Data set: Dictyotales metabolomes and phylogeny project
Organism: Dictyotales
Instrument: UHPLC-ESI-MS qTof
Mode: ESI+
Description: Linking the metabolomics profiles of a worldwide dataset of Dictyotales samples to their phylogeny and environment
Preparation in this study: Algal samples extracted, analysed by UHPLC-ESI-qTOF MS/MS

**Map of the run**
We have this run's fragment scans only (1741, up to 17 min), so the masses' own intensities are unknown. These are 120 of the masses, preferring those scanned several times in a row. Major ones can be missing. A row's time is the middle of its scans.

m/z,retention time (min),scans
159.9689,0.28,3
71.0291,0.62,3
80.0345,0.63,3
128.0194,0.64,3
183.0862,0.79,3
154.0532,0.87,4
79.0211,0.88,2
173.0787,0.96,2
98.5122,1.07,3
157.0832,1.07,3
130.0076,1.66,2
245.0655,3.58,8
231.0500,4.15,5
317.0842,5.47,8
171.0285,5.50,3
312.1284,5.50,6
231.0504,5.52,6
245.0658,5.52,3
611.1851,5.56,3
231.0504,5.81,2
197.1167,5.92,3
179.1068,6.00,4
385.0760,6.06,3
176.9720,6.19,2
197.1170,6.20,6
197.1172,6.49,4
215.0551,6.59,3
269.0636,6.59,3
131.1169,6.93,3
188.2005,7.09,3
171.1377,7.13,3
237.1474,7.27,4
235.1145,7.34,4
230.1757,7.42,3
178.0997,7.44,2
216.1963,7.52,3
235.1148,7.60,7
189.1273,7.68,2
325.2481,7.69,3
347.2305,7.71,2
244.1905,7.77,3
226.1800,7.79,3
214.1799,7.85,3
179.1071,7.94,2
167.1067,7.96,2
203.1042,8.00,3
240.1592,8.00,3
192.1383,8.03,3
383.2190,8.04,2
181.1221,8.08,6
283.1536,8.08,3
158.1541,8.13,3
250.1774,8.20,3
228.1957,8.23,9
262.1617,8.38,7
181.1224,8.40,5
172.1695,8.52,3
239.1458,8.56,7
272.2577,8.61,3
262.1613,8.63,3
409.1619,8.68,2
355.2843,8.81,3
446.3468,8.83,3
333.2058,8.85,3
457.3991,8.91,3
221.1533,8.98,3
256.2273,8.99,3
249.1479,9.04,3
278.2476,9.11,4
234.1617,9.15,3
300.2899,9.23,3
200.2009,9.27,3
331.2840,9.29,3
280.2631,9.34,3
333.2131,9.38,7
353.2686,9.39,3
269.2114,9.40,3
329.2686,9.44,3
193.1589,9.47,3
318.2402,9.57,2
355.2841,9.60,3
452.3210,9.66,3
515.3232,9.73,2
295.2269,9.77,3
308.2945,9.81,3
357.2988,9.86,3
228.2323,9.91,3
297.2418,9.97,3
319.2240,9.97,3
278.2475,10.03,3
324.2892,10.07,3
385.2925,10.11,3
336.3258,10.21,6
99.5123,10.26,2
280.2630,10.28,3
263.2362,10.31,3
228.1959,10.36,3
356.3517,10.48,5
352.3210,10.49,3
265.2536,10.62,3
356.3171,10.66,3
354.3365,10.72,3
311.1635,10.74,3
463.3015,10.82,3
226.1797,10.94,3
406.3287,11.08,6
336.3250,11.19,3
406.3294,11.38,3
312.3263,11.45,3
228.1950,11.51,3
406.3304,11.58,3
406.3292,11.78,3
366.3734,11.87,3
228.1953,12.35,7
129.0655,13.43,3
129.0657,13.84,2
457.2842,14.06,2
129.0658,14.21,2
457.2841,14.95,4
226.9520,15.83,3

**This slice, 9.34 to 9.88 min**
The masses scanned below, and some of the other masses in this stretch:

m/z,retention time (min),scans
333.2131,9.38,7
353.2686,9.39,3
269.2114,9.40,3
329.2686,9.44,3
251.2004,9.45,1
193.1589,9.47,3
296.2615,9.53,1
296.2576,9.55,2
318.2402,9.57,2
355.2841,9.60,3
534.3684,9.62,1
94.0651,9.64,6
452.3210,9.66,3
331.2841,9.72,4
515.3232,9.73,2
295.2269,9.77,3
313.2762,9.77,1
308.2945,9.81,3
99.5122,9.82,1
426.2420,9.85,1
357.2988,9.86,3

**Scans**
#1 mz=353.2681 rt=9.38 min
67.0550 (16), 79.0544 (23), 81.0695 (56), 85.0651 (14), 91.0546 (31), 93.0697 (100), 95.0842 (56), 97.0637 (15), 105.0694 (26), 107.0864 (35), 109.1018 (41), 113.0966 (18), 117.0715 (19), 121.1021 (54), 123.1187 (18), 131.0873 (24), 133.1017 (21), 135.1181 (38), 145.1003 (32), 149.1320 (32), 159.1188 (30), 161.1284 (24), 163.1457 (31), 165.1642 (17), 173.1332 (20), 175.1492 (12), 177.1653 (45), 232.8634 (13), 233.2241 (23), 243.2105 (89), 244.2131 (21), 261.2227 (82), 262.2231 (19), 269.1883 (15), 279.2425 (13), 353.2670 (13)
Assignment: Tentatively the lipid MG 18:3 (C21H36O4, [M+H]+).
Peak assignments:
  m/z 353.2670 precursor
  m/z 261.2227 C18H29O+
  m/z 243.2105 C18H27+
  m/z 173.1332 C13H17+
  m/z 165.1642 C12H21+
  m/z 149.1320 C11H17+
  m/z 145.1003 C11H13+
  m/z 133.1017 C10H13+
  m/z 121.1021 C9H13+
  m/z 113.0966 C7H13O+
  m/z 109.1018 C8H13+
  m/z 107.0864 C8H11+
  m/z 105.0694 C8H9+
  m/z 93.0697 C7H9+
  m/z 91.0546 C7H7+
  m/z 85.0651 C5H9O+
  m/z 81.0695 C6H9+
  m/z 79.0544 C6H7+
  m/z 67.0550 C5H7+

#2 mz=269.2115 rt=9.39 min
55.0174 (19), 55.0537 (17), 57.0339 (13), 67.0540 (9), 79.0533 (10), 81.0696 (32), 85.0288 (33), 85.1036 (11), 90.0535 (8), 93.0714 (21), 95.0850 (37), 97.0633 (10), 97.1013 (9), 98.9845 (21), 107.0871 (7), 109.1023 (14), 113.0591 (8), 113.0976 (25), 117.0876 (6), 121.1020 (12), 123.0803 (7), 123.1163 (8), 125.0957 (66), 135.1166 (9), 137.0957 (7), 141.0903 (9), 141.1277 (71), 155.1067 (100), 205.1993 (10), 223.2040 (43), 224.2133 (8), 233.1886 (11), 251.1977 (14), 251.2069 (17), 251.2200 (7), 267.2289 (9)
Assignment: Ion formula C16H29O3+; adduct and structure open.
Peak assignments:
  m/z 233.1886 C16H25O+
  m/z 155.1067 C9H15O2+
  m/z 141.1277 C9H17O+
  m/z 141.0903 C8H13O2+
  m/z 137.0957 C9H13O+
  m/z 135.1166 C10H15+
  m/z 125.0957 C8H13O+
  m/z 123.1163 C9H15+
  m/z 123.0803 C8H11O+
  m/z 121.1020 C9H13+
  m/z 113.0591 C6H9O2+
  m/z 97.1013 C7H13+
  m/z 95.0850 C7H11+
  m/z 85.0288 C4H5O2+
  m/z 81.0696 C6H9+
  m/z 79.0533 C6H7+
  m/z 67.0540 C5H7+
  m/z 57.0339 C3H5O+
  m/z 55.0537 C4H7+
  m/z 55.0174 C3H3O+

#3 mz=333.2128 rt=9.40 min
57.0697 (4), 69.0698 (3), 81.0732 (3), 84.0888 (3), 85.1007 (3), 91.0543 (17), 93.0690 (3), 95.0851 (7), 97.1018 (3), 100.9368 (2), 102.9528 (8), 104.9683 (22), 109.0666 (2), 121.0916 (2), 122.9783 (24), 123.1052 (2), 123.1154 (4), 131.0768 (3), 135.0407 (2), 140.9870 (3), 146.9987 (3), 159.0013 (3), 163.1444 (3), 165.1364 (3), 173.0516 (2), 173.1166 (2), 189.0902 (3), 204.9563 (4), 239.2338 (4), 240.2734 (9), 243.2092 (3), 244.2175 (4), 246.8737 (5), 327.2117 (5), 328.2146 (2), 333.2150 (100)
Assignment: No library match. Formula: undetermined. Fragments with one fitting formula: 97.1018 C7H13+, 95.0851 C7H11+, 93.0690 C7H9+, 91.0543 C7H7+, 85.1007 C6H13+, 69.0698 C5H9+, 57.0697 C4H9+. Commonly read as 91.0543 (benzyl or tropylium), though other structures fit.

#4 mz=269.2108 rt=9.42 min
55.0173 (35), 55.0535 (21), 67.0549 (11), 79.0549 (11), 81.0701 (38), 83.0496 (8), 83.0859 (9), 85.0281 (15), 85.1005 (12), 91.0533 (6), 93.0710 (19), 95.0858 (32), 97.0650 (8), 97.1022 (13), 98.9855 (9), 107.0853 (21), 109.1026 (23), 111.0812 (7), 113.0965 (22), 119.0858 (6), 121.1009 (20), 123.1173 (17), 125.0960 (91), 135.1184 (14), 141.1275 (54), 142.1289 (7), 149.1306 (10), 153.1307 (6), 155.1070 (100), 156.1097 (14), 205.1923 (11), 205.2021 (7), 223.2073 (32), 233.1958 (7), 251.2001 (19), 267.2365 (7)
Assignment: Ion formula C16H29O3+; adduct and structure open.
Peak assignments:
  m/z 251.2001 C16H27O2+
  m/z 155.1070 C9H15O2+
  m/z 141.1275 C9H17O+
  m/z 125.0960 C8H13O+
  m/z 123.1173 C9H15+
  m/z 121.1009 C9H13+
  m/z 119.0858 C9H11+
  m/z 113.0965 C7H13O+
  m/z 111.0812 C7H11O+
  m/z 107.0853 C8H11+
  m/z 97.0650 C6H9O+
  m/z 95.0858 C7H11+
  m/z 91.0533 C7H7+
  m/z 85.1005 C6H13+
  m/z 85.0281 C4H5O2+
  m/z 83.0859 C6H11+
  m/z 83.0496 C5H7O+
  m/z 81.0701 C6H9+
  m/z 79.0549 C6H7+
  m/z 67.0549 C5H7+
  m/z 55.0535 C4H7+
  m/z 55.0173 C3H3O+

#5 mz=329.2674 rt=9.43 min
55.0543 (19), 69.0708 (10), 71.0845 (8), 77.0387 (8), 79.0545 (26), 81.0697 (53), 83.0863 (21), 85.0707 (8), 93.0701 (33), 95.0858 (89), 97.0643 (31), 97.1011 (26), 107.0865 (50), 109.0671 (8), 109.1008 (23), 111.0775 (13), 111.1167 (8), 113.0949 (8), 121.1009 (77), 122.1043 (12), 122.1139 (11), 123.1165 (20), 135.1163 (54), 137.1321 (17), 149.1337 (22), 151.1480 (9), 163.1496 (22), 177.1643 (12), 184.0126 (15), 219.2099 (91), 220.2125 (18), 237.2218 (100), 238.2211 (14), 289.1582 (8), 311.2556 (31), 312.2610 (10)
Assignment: C19H37O4+; most likely C19H36O4 as [M+H]+. No structure assigned. Likely class: Glycerolipids.
Peak assignments:
  m/z 237.2218 C16H29O+
  m/z 219.2099 C16H27+
  m/z 177.1643 C13H21+
  m/z 151.1480 C11H19+
  m/z 137.1321 C10H17+
  m/z 135.1163 C10H15+
  m/z 123.1165 C9H15+
  m/z 121.1009 C9H13+
  m/z 111.1167 C8H15+
  m/z 109.1008 C8H13+
  m/z 97.1011 C7H13+
  m/z 97.0643 C6H9O+
  m/z 95.0858 C7H11+
  m/z 93.0701 C7H9+
  m/z 83.0863 C6H11+
  m/z 81.0697 C6H9+
  m/z 79.0545 C6H7+
  m/z 77.0387 C6H5+
  m/z 69.0708 C5H9+
  m/z 55.0543 C4H7+

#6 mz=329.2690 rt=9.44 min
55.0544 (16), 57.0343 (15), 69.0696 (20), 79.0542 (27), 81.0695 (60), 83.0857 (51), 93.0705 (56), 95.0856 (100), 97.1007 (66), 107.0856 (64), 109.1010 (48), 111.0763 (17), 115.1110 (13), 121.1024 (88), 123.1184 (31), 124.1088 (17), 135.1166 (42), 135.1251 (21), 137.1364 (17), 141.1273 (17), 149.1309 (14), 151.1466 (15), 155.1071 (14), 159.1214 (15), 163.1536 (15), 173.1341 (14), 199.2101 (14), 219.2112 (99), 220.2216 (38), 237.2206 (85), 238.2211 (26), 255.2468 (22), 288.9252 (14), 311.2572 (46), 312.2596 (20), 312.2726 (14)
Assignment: C19H37O4+; most likely C19H36O4 as [M+H]+. No structure assigned. Likely class: Glycerolipids.
Peak assignments:
  m/z 311.2572 C19H35O3+
  m/z 237.2206 C16H29O+
  m/z 219.2112 C16H27+
  m/z 155.1071 C9H15O2+
  m/z 141.1273 C9H17O+
  m/z 135.1166 C10H15+
  m/z 115.1110 C7H15O+
  m/z 109.1010 C8H13+
  m/z 107.0856 C8H11+
  m/z 97.1007 C7H13+
  m/z 95.0856 C7H11+
  m/z 93.0705 C7H9+
  m/z 83.0857 C6H11+
  m/z 81.0695 C6H9+
  m/z 79.0542 C6H7+
  m/z 69.0696 C5H9+
  m/z 57.0343 C3H5O+
  m/z 55.0544 C4H7+

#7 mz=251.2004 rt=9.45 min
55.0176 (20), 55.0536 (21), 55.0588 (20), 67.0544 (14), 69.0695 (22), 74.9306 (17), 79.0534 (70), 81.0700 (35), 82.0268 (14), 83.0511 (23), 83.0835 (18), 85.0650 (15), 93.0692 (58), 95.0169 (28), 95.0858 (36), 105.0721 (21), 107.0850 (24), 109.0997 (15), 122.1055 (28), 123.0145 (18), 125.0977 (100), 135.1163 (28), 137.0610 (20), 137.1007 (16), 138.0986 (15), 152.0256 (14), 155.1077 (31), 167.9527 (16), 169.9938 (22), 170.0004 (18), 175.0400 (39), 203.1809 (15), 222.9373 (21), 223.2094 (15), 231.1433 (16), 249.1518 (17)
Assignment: C16H27O2+; most likely C16H26O2 as [M+H]+. No structure assigned. Much of the strong signal is not assigned to this ion.

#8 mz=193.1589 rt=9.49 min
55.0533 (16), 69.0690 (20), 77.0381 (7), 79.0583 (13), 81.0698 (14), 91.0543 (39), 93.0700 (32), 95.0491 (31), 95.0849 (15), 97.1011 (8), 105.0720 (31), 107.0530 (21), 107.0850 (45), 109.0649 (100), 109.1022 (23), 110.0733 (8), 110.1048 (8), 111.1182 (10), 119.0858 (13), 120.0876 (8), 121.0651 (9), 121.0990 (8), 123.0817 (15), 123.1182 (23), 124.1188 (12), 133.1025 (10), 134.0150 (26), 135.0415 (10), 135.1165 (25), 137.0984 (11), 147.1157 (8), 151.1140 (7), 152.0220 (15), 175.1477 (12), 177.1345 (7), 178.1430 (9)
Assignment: Ion formula C13H21O+; adduct and structure open.
Peak assignments:
  m/z 175.1477 C13H19+
  m/z 135.1165 C10H15+
  m/z 121.0651 C8H9O+
  m/z 119.0858 C9H11+
  m/z 109.0649 C7H9O+
  m/z 107.0850 C8H11+
  m/z 97.1011 C7H13+
  m/z 95.0849 C7H11+
  m/z 95.0491 C6H7O+
  m/z 93.0700 C7H9+
  m/z 91.0543 C7H7+
  m/z 81.0698 C6H9+
  m/z 77.0381 C6H5+
  m/z 69.0690 C5H9+
  m/z 55.0533 C4H7+

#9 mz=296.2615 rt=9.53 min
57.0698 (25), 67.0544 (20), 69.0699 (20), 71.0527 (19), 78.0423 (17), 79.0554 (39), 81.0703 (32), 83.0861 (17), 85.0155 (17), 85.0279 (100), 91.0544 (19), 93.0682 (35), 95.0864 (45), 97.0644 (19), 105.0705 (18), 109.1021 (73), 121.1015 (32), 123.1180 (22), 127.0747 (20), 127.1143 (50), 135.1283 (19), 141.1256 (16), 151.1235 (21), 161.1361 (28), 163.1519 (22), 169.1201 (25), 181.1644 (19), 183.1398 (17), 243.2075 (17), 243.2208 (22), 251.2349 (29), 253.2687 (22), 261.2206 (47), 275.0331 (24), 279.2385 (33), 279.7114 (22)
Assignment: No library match. Formula: undetermined. Fragments with one fitting formula: 95.0864 C7H11+, 91.0544 C7H7+, 85.0279 C4H5O2+, 83.0861 C6H11+, 81.0703 C6H9+, 69.0699 C5H9+, 67.0544 C5H7+, 57.0698 C4H9+. Commonly read as 91.0544 (benzyl or tropylium), though other structures fit.

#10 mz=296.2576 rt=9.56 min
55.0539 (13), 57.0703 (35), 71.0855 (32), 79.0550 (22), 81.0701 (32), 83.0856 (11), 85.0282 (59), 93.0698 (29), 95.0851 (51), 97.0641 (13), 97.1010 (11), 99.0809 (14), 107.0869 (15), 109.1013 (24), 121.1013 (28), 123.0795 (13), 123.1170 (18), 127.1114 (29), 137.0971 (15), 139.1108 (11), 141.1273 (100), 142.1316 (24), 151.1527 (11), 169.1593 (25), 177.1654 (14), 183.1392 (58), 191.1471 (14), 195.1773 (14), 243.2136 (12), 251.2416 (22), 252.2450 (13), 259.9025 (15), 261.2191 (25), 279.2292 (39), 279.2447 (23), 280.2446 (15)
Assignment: Ion formula C18H34NO2+; adduct and structure open.
Peak assignments:
  m/z 169.1593 C11H21O+
  m/z 141.1273 C9H17O+
  m/z 139.1108 C9H15O+
  m/z 127.1114 C8H15O+
  m/z 123.1170 C9H15+
  m/z 123.0795 C8H11O+
  m/z 121.1013 C9H13+
  m/z 109.1013 C8H13+
  m/z 99.0809 C6H11O+
  m/z 97.1010 C7H13+
  m/z 97.0641 C6H9O+
  m/z 95.0851 C7H11+
  m/z 93.0698 C7H9+
  m/z 85.0282 C4H5O2+
  m/z 83.0856 C6H11+
  m/z 81.0701 C6H9+
  m/z 79.0550 C6H7+
  m/z 71.0855 C5H11+
  m/z 57.0703 C4H9+
  m/z 55.0539 C4H7+

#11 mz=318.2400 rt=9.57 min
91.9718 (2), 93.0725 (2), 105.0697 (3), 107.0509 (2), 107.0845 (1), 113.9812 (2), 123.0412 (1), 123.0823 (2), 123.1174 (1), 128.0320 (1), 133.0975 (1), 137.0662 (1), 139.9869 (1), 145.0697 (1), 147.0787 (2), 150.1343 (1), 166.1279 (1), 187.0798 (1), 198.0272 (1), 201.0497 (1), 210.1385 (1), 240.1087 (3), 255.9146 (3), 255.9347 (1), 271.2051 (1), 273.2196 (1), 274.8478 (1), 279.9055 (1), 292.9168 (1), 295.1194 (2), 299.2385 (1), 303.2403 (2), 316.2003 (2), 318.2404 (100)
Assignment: Ion formula C18H33NNaO2+; adduct and structure open. Another ion of the same compound would help confirm this.

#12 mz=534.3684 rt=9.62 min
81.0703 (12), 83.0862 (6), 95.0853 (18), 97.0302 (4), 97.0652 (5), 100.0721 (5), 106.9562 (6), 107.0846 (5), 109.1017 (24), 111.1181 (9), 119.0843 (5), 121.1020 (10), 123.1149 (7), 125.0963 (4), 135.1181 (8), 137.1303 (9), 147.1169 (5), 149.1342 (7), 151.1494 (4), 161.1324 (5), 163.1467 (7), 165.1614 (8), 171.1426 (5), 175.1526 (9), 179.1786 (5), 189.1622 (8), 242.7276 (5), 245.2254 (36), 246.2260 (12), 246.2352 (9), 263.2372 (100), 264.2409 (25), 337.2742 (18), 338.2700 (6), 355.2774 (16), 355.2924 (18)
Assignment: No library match. Formula: undetermined. Fragments with one fitting formula: 161.1324 C12H17+, 121.1020 C9H13+, 109.1017 C8H13+, 95.0853 C7H11+, 83.0862 C6H11+, 81.0703 C6H9+.

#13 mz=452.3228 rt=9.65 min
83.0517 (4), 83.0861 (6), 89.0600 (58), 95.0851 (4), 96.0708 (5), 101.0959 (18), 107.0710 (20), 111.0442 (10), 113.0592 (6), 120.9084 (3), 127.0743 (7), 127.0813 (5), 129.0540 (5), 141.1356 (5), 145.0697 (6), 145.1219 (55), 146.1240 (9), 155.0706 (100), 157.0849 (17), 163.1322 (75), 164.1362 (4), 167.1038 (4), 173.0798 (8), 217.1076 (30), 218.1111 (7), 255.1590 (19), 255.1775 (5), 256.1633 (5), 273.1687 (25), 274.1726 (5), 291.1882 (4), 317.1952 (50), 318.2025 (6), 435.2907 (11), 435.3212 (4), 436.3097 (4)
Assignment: [M+NH4]+ of C22H42O8: Bis[2-(2-butoxyethoxy)ethyl] hexandioate, CCCCOCCOCCOC(=O)CCCCC(=O)OCCOCCOCCCC, or an isomer much like it.
Possible structures for C22H42O8 [M+NH4]+ (probability):
  Bis[2-(2-butoxyethoxy)ethyl] hexandioate, CCCCOCCOCCOC(=O)CCCCC(=O)OCCOCCOCCCC: 0.44
  bis[2-[2-(2-methylpropoxy)ethoxy]ethyl] hexanedioate, CC(C)COCCOCCOC(=O)CCCCC(=O)OCCOCCOCC(C)C: 0.05
  not listed: 0.51
Peak assignments:
  m/z 217.1076 C10H17O5+
  m/z 173.0798 C8H13O4+
  m/z 163.1322 C8H19O3+
  m/z 157.0849 C8H13O3+
  m/z 155.0706 C8H11O3+
  m/z 145.1219 C8H17O2+
  m/z 129.0540 C6H9O3+
  m/z 113.0592 C6H9O2+
  m/z 111.0442 C6H7O2+
  m/z 107.0710 C4H11O3+
  m/z 101.0959 C6H13O+
  m/z 89.0600 C4H9O2+
  m/z 83.0861 C6H11+

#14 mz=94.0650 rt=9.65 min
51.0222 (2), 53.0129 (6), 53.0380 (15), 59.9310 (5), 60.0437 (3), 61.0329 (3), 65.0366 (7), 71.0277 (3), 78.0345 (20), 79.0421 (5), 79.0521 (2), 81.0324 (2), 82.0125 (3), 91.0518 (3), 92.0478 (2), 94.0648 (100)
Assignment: Ion formula C6H8N+; adduct and structure open.
Peak assignments:
  m/z 94.0648 precursor
  m/z 79.0421 C5H5N+•
  m/z 78.0345 C5H4N+
  m/z 53.0380 C4H5+
  m/z 51.0222 C4H3+

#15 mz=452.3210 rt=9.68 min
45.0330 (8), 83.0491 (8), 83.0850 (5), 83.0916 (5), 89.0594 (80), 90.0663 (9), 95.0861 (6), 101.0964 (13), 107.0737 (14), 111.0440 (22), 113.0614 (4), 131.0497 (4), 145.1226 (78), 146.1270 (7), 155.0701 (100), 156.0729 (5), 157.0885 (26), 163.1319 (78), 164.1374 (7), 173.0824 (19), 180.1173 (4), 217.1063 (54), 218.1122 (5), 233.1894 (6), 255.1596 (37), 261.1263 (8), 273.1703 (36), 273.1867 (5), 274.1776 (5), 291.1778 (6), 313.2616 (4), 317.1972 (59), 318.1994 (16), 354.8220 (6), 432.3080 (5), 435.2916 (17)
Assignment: Ion formula C22H46NO8+; adduct and structure open.
Peak assignments:
  m/z 233.1894 C16H25O+
  m/z 217.1063 C10H17O5+
  m/z 163.1319 C8H19O3+
  m/z 157.0885 C11H11N+•
  m/z 155.0701 C8H11O3+
  m/z 145.1226 C8H17O2+
  m/z 131.0497 C9H7O+
  m/z 111.0440 C6H7O2+
  m/z 101.0964 C6H13O+
  m/z 95.0861 C7H11+
  m/z 89.0594 C4H9O2+
  m/z 83.0850 C6H11+
  m/z 83.0491 C5H7O+
  m/z 45.0330 C2H5O+

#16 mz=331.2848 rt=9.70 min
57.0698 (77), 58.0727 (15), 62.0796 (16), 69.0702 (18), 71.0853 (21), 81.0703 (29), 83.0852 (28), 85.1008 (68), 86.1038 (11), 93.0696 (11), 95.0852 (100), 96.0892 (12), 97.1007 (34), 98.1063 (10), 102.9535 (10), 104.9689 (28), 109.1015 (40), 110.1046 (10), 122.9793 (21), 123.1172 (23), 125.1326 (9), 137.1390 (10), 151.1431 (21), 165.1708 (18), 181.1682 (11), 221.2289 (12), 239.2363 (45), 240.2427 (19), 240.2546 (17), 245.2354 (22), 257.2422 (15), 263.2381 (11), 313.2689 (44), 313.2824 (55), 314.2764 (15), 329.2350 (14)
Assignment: C19H38O4, [M+H]+: MG 16:0 or an isomer (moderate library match). The spectrum gives chain length, not branching or attachment site. (monoacylglycerol).
Peak assignments:
  m/z 239.2363 C16H31O+
  m/z 125.1326 C9H17+
  m/z 123.1172 C9H15+
  m/z 109.1015 C8H13+
  m/z 97.1007 C7H13+
  m/z 95.0852 C7H11+
  m/z 93.0696 C7H9+
  m/z 85.1008 C6H13+
  m/z 83.0852 C6H11+
  m/z 81.0703 C6H9+
  m/z 71.0853 C5H11+
  m/z 69.0702 C5H9+
  m/z 57.0698 C4H9+

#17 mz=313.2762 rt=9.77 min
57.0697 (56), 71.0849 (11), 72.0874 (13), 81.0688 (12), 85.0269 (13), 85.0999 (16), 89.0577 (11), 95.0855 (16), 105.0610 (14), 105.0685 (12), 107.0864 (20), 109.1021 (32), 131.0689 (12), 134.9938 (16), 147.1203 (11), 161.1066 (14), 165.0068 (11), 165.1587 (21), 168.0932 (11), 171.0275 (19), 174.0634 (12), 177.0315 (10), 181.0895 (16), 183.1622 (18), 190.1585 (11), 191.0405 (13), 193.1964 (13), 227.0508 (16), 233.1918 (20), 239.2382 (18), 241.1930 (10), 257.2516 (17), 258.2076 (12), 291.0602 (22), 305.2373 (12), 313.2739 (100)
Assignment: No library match. Formula: undetermined. Fragments with one fitting formula: 107.0864 C8H11+, 95.0855 C7H11+, 71.0849 C5H11+, 57.0697 C4H9+.

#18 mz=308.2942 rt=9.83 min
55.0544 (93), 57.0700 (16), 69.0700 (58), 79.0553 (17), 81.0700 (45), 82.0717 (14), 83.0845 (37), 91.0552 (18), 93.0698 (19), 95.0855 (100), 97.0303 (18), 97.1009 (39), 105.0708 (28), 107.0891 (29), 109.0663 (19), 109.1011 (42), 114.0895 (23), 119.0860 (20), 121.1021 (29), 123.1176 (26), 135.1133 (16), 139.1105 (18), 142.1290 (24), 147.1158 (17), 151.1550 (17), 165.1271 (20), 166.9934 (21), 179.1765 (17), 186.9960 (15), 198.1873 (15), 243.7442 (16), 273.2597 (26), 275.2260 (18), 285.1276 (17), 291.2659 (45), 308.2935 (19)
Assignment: Ion formula C20H38NO+; adduct and structure open.
Peak assignments:
  m/z 308.2935 precursor
  m/z 165.1271 C11H17O+
  m/z 123.1176 C9H15+
  m/z 121.1021 C9H13+
  m/z 119.0860 C9H11+
  m/z 109.1011 C8H13+
  m/z 105.0708 C8H9+
  m/z 97.1009 C7H13+
  m/z 95.0855 C7H11+
  m/z 93.0698 C7H9+
  m/z 83.0845 C6H11+
  m/z 81.0700 C6H9+
  m/z 69.0700 C5H9+
  m/z 57.0700 C4H9+
  m/z 55.0544 C4H7+

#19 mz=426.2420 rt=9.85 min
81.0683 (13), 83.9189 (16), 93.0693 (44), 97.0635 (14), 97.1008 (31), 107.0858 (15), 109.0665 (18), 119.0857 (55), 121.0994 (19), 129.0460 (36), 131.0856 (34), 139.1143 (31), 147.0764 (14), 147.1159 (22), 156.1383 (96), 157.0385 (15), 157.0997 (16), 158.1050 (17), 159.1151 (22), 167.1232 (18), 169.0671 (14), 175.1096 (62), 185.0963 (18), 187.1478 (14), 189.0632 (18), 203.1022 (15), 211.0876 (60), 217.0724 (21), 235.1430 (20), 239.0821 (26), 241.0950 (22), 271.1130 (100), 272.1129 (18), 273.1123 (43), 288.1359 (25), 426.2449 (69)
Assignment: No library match. Formula: undetermined. Fragments with one fitting formula: 147.1159 C11H15+, 147.0764 C5H11N2O3+, 131.0856 C10H11+, 119.0857 C9H11+, 107.0858 C8H11+, 97.1008 C7H13+, 93.0693 C7H9+.

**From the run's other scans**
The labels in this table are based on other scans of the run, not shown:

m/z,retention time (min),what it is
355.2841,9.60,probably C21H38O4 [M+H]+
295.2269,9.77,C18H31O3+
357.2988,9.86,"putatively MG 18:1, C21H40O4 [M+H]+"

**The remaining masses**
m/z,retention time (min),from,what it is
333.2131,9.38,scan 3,unlabelled
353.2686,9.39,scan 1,"tentatively MG 18:3, C21H36O4 [M+H]+"
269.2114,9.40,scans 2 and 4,C16H29O3+
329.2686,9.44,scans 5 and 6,probably C19H36O4 [M+H]+
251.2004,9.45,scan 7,probably C16H26O2 [M+H]+ (the spectrum may be mixed)
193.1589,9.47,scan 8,C13H21O+
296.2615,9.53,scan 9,unlabelled
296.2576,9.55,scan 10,C18H34NO2+
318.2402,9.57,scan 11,probably C18H33NNaO2+
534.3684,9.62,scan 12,unlabelled
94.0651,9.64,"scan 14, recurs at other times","C6H8N+ (perhaps background, or a peak's tail)"
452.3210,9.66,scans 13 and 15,"Bis[2-(2-butoxyethoxy)ethyl] hexandioate or an isomer, C22H42O8 [M+NH4]+, usually a lab contaminant"
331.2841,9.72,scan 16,"tentatively MG 16:0 or an isomer, C19H38O4 [M+H]+"
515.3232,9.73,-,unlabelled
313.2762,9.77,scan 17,unlabelled
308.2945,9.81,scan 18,C20H38NO+
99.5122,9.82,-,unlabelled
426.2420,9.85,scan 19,unlabelled